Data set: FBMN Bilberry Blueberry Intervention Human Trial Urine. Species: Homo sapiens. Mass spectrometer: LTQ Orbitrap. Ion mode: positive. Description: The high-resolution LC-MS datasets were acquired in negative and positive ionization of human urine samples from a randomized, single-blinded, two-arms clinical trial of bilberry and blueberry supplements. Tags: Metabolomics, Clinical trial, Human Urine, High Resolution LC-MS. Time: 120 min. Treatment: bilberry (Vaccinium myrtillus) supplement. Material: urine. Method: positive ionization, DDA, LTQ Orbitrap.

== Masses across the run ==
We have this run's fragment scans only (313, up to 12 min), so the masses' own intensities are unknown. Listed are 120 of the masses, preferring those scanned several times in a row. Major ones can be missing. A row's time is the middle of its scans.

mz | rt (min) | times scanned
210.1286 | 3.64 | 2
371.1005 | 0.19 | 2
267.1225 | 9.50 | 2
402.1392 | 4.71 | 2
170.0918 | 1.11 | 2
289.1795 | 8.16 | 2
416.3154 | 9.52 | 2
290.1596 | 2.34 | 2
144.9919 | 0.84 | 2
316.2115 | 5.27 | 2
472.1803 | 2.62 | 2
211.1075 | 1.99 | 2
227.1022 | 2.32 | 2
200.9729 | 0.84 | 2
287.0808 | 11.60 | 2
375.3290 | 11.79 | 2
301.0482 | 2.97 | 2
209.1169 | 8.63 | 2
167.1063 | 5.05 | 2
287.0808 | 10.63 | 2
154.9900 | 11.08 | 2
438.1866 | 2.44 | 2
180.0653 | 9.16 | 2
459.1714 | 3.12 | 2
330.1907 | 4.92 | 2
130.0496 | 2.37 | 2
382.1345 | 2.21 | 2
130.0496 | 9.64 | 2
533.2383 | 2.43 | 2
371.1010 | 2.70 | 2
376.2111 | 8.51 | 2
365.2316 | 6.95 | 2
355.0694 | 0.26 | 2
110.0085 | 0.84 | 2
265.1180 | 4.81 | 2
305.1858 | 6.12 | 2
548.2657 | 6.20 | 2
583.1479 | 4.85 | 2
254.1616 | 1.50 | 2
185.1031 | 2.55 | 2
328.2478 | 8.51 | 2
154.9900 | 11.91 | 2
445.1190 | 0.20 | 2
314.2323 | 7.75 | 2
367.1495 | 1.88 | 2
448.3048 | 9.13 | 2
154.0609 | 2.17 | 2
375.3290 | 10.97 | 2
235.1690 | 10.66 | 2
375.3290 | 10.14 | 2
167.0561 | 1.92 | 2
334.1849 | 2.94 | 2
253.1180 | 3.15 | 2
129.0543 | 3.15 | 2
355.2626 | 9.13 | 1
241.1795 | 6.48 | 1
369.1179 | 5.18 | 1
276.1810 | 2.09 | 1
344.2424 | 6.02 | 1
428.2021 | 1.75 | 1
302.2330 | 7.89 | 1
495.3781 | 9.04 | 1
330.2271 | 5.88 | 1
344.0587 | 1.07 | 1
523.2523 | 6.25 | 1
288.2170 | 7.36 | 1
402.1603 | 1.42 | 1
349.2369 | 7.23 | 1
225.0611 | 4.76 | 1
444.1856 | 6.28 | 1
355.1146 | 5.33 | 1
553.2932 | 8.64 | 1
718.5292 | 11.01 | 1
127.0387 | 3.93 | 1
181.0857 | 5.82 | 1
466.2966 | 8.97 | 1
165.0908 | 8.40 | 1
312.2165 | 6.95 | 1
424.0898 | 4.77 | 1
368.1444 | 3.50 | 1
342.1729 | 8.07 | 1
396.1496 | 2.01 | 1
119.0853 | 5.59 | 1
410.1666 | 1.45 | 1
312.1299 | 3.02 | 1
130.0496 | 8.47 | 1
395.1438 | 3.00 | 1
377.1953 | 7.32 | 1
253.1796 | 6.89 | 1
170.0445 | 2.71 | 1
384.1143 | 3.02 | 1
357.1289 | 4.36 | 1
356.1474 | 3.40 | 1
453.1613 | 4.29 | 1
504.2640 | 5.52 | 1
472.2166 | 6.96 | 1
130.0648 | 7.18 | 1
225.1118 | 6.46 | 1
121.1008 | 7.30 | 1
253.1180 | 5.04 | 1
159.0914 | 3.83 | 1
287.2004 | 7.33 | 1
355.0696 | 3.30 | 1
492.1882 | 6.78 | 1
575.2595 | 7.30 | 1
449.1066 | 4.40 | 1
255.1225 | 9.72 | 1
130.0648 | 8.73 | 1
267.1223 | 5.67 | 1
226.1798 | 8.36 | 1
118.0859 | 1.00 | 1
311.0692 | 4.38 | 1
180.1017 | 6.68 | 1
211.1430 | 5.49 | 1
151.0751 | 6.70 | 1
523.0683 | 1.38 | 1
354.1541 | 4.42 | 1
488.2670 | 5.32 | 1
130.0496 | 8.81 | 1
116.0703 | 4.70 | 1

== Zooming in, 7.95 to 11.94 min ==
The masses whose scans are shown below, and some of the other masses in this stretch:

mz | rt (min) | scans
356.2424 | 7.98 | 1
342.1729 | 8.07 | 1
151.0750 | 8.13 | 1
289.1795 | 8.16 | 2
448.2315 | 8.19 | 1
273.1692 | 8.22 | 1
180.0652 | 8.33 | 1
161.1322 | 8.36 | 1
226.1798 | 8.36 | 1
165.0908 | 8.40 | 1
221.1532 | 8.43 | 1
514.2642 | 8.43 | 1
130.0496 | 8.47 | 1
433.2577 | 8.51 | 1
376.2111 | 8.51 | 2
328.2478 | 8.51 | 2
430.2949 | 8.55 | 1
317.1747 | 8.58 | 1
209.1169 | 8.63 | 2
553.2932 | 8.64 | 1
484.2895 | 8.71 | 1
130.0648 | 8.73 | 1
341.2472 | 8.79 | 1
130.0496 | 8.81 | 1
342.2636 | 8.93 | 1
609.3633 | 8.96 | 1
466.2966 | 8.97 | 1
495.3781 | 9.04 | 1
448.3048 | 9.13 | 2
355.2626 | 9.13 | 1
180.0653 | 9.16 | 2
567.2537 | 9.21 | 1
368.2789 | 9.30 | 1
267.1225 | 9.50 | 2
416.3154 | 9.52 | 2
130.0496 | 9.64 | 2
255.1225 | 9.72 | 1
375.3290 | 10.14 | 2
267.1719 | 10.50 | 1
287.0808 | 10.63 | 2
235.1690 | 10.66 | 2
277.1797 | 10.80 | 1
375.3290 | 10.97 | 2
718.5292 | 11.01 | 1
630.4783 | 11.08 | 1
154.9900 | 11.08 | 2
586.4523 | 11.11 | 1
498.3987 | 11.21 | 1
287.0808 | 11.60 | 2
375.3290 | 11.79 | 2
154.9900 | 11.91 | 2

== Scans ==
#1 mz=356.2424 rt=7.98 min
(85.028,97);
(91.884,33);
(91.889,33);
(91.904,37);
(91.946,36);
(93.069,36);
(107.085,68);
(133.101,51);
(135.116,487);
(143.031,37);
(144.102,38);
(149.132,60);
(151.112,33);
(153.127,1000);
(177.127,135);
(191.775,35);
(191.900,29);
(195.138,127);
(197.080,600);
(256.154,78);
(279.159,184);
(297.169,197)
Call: Composition C19H34NO5+; not identified further. Estimated probability 0.97.

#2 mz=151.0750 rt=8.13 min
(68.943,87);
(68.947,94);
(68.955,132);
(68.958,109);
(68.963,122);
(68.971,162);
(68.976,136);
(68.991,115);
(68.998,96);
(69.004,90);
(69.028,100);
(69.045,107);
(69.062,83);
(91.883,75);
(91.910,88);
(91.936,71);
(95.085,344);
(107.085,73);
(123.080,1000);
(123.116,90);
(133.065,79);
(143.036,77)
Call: Assigned ions: 133.065 C9H9O+, 123.080 C8H11O+, 107.085 C8H11+, 95.085 C7H11+. Composition C9H11O2+; not identified further. Estimated probability 0.99.
Ranked candidates for C9H10O2 [M+H]+:
2-Ethyl-4-(2-furanyl)-2-propenal, CCC(C=O)=Cc1ccco1 (6%)
3,3-dimethyl-6-oxocyclohexa-1,4-diene-1-carbaldehyde, CC1(C)C=CC(=O)C(C=O)=C1 (5%)
not listed (89%)

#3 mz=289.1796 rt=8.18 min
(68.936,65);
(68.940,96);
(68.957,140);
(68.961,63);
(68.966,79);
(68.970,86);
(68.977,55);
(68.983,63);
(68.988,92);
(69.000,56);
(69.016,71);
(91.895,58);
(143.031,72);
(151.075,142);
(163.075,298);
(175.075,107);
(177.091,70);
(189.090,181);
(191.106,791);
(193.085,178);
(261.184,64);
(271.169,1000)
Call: Composition C18H25O3+; not identified further. Estimated probability 0.99.

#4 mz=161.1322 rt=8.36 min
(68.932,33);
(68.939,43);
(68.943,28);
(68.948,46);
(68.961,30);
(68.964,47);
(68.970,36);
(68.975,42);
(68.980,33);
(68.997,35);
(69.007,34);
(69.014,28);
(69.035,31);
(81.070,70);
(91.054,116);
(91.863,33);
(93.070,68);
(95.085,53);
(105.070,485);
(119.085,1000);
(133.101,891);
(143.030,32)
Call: Composition C12H17+; not identified further. Estimated probability 1.00.
Ranked candidates for C12H18O [M+H-H2O]+:
1-ethenyl-2-methyl-5-prop-1-en-2-ylcyclohex-2-en-1-ol, C=CC1(O)CC(C(=C)C)CC=C1C (13%)
CC1(C)C2CC=C(C3(O)CC3)C1C2 (13%)
3-(6,6-dimethyl-2-bicyclo[3.1.1]hept-2-enyl)prop-2-en-1-ol, CC1(C)C2CC=C(C=CCO)C1C2 (7%)
2-ethenyl-6-ethylidenebicyclo[2.2.2]octan-2-ol, C=CC1(O)CC2CCC1C(=CC)C2 (7%)
not listed (60%)

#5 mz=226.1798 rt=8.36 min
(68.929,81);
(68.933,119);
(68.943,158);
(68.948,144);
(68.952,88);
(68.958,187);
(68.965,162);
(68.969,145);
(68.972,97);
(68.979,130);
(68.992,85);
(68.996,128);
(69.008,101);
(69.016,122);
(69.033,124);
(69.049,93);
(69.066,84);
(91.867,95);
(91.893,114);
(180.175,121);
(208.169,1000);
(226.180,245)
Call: Mass differences fit H2O to 208.169, CH2O2 to 180.175. Peaks explained: 208.169 C13H22NO+, 69.033 C4H5O+, 68.996 C3HO2+. Composition C13H24NO2+; not identified further.

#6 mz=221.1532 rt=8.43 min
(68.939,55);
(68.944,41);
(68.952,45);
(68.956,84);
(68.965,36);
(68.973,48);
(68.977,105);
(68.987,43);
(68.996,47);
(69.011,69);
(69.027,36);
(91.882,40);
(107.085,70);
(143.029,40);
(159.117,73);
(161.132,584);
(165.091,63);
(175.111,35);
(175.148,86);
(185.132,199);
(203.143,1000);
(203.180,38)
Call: Mass differences fit H2O to 203.143, 2 H2O to 185.132, C2H4O2 to 161.132. Likely formula C14H20O2 ([M+H]+, ion C14H21O2+). Estimated probability 0.75.

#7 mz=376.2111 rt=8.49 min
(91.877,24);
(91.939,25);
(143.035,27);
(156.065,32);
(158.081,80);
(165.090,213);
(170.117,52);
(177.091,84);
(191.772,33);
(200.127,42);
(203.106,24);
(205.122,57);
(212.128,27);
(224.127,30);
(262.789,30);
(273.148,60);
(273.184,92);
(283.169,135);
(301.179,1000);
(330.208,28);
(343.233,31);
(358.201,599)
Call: Likely formula C21H29NO5 ([M+H]+, ion C21H30NO5+). Estimated probability 0.74.

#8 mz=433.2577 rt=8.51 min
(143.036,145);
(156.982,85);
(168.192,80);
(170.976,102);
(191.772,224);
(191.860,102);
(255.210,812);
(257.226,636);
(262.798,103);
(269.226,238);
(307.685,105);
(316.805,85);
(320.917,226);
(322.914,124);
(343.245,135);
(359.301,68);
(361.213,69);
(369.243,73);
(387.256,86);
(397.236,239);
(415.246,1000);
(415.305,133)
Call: Composition C25H37O6+; not identified further. Estimated probability 0.99.

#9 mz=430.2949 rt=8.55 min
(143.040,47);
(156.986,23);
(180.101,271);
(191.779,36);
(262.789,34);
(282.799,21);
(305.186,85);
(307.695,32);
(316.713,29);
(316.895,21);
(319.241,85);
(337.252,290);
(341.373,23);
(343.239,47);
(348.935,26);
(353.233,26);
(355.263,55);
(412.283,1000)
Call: Composition C26H40NO4+; not identified further. Estimated probability 1.00.

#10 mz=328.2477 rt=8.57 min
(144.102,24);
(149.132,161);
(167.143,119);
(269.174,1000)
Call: Composition C18H34NO4+; not identified further. Estimated probability 1.00. Class: Fatty Acyls.

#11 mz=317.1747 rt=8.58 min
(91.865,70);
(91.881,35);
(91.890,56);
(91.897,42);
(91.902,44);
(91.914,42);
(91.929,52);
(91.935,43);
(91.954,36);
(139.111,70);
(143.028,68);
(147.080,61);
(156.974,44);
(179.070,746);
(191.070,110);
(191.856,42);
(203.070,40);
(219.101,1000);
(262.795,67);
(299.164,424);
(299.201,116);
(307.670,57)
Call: Composition C19H25O4+; not identified further. Estimated probability 1.00.

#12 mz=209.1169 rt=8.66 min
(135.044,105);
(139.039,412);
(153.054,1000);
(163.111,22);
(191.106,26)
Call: Composition C12H17O3+; not identified further. Estimated probability 1.00.

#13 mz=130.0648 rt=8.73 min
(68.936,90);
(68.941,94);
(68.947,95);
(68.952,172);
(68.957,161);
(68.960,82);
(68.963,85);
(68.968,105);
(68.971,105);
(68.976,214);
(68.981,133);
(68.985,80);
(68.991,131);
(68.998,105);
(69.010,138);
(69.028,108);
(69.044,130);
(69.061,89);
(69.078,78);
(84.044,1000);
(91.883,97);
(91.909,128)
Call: No annotation.

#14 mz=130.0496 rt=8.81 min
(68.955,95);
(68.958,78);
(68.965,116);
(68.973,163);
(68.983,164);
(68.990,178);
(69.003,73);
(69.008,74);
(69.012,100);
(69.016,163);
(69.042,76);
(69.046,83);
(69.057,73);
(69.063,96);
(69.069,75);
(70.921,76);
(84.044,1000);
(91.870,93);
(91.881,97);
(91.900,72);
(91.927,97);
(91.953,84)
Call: Composition C5H8NO3+; not identified further. Estimated probability 0.95.

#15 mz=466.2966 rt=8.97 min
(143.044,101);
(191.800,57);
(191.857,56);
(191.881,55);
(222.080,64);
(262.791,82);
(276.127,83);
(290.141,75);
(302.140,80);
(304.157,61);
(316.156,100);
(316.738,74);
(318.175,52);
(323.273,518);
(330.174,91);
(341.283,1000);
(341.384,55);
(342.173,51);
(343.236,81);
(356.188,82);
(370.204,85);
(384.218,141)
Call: Best ion formula, uncertain: C26H44NO4S+. Estimated probability 0.90. Class: Steroids and steroid derivatives.

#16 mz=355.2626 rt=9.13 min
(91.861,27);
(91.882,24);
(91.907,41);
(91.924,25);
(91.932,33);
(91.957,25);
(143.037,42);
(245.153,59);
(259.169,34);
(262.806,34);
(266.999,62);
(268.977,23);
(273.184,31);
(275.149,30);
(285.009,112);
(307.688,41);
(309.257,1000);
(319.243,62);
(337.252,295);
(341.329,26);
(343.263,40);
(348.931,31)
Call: Mass differences fit H2O to 337.252, CH2O2 to 309.257. Likely formula C24H34O2 ([M+H]+, ion C24H35O2+). Estimated probability 0.78.

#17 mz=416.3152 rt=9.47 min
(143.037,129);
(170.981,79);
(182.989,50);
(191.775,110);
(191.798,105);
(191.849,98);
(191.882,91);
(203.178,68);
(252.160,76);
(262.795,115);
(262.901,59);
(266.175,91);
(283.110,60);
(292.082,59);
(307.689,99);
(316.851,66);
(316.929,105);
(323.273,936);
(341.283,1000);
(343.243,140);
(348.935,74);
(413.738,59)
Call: Mass differences fit C2H5NO2 to 341.283. Composition C26H42NO3+; not identified further. Estimated probability 1.00.

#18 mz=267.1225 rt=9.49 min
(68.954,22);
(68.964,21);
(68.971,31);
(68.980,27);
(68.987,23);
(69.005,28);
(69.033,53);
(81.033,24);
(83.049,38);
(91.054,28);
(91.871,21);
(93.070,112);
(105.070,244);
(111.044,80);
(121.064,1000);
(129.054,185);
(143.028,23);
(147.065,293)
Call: Composition C14H19O5+; not identified further. Estimated probability 0.99.

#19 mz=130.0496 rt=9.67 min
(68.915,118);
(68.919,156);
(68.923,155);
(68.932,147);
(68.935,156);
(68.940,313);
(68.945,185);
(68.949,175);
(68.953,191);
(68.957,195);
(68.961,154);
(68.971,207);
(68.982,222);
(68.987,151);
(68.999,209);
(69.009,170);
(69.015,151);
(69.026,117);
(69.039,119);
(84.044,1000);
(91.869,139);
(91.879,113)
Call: Mass differences fit CH2O2 to 84.044. Composition C5H8NO3+; not identified further. Much of the strong signal is not assigned to this ion.

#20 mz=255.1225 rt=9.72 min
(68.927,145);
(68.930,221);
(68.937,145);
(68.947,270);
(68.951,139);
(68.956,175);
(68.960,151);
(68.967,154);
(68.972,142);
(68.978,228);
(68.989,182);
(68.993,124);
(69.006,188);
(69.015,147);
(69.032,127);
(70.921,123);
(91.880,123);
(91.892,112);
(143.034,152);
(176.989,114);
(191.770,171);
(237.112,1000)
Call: Mass differences fit H2O to 237.112. Best ion formula, uncertain: C13H19O5+. This scan alone may not settle the call. Much of the strong signal is not assigned to this ion.

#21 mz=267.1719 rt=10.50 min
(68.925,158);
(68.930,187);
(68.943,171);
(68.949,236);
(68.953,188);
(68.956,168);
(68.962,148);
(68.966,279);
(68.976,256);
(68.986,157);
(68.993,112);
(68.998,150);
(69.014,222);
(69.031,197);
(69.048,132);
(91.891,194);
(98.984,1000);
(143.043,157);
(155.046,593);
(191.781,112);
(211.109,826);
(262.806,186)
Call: Mass differences fit C4H8 to 211.109. Tentatively Tributyl phosphate, CCCCOP(=O)(OCCCC)OCCCC (C12H27O4P, [M+H]+). Much of the strong signal is not assigned to this ion.

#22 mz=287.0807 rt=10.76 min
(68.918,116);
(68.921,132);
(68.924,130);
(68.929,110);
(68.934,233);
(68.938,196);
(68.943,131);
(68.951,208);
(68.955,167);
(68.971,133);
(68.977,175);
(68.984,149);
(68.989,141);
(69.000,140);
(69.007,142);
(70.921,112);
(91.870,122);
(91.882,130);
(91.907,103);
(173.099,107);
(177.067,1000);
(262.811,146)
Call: Best ion formula, uncertain: C9H21O6P2+. This scan alone may not settle the call. Much of the strong signal is not assigned to this ion.

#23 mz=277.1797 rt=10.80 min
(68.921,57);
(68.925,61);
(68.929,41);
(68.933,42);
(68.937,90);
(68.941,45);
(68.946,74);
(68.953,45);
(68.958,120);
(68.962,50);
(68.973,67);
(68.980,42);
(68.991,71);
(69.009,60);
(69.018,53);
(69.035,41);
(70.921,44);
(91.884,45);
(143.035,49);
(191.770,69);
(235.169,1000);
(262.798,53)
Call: Mass differences fit C2H2O to 235.169. Best ion formula, uncertain: C17H25O3+. Estimated probability 0.84.

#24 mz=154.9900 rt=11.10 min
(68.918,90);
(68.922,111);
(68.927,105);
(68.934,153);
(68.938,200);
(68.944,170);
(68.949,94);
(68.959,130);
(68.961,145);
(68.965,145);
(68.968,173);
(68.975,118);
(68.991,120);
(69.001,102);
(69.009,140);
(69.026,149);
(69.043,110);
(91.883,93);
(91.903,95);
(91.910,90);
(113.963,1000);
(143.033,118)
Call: Reads as inorganic or metal-containing ion. Estimated probability 0.65.

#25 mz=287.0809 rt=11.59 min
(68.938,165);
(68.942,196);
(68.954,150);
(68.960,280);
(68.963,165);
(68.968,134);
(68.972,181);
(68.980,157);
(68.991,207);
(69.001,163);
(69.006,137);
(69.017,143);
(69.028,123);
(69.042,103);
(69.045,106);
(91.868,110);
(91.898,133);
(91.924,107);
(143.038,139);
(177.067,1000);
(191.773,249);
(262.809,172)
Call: Best ion formula, uncertain: C9H21O6P2+. This scan alone may not settle the call. Much of the strong signal is not assigned to this ion.

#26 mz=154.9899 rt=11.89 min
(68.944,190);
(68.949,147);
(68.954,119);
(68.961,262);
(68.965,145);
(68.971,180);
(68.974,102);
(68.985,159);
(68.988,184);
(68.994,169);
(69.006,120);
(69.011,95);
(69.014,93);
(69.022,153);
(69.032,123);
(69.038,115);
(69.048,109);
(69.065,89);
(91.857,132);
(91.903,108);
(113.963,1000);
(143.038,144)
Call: Reads as inorganic or metal-containing ion. This scan alone may not settle the call. Estimated probability 0.77.

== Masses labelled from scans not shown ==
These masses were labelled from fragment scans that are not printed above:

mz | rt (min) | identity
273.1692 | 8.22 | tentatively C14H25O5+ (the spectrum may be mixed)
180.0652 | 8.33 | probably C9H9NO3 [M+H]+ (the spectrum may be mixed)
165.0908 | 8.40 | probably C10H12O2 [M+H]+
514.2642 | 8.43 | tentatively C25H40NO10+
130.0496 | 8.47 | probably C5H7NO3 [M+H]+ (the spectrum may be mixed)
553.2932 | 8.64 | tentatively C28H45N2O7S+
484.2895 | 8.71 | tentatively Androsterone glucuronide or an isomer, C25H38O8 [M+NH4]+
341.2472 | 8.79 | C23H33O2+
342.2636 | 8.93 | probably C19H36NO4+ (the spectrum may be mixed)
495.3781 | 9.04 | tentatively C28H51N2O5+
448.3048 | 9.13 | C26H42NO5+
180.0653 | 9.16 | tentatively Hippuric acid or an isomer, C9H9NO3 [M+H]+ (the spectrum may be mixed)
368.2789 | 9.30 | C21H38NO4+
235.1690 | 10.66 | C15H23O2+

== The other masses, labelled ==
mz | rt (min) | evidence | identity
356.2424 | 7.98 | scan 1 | C19H34NO5+
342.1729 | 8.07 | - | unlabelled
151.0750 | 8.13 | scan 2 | C9H11O2+
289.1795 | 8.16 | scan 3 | C18H25O3+
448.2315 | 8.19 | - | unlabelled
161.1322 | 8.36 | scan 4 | C12H17+
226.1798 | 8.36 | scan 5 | probably C13H24NO2+
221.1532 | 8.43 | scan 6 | probably C14H20O2 [M+H]+
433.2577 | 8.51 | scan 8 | C25H37O6+
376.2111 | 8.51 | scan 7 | probably C21H29NO5 [M+H]+
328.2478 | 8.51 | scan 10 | C18H34NO4+
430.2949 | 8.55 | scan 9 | C26H40NO4+
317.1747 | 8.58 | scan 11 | C19H25O4+
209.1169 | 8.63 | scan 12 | C12H17O3+
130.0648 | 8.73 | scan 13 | unlabelled
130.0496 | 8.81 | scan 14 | C5H8NO3+
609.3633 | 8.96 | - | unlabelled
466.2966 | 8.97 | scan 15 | tentatively C26H44NO4S+
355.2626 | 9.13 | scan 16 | probably C24H34O2 [M+H]+
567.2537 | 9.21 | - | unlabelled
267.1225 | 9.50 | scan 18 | C14H19O5+
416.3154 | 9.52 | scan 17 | C26H42NO3+
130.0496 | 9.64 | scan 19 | probably C5H8NO3+ (the spectrum may be mixed)
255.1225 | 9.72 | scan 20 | tentatively C13H19O5+ (the spectrum may be mixed)
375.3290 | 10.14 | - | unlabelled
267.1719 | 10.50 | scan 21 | tentatively Tributyl phosphate, C12H27O4P [M+H]+ (the spectrum may be mixed), usually a lab contaminant
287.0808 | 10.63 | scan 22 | tentatively C9H21O6P2+ (the spectrum may be mixed)
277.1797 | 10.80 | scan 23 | tentatively C17H25O3+
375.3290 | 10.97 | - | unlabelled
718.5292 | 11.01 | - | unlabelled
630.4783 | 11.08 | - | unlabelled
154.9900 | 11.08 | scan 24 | probably an inorganic or metal-containing ion
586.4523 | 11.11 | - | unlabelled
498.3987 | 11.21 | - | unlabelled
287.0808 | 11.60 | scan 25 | tentatively C9H21O6P2+ (the spectrum may be mixed)
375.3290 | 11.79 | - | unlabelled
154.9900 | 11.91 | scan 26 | probably an inorganic or metal-containing ion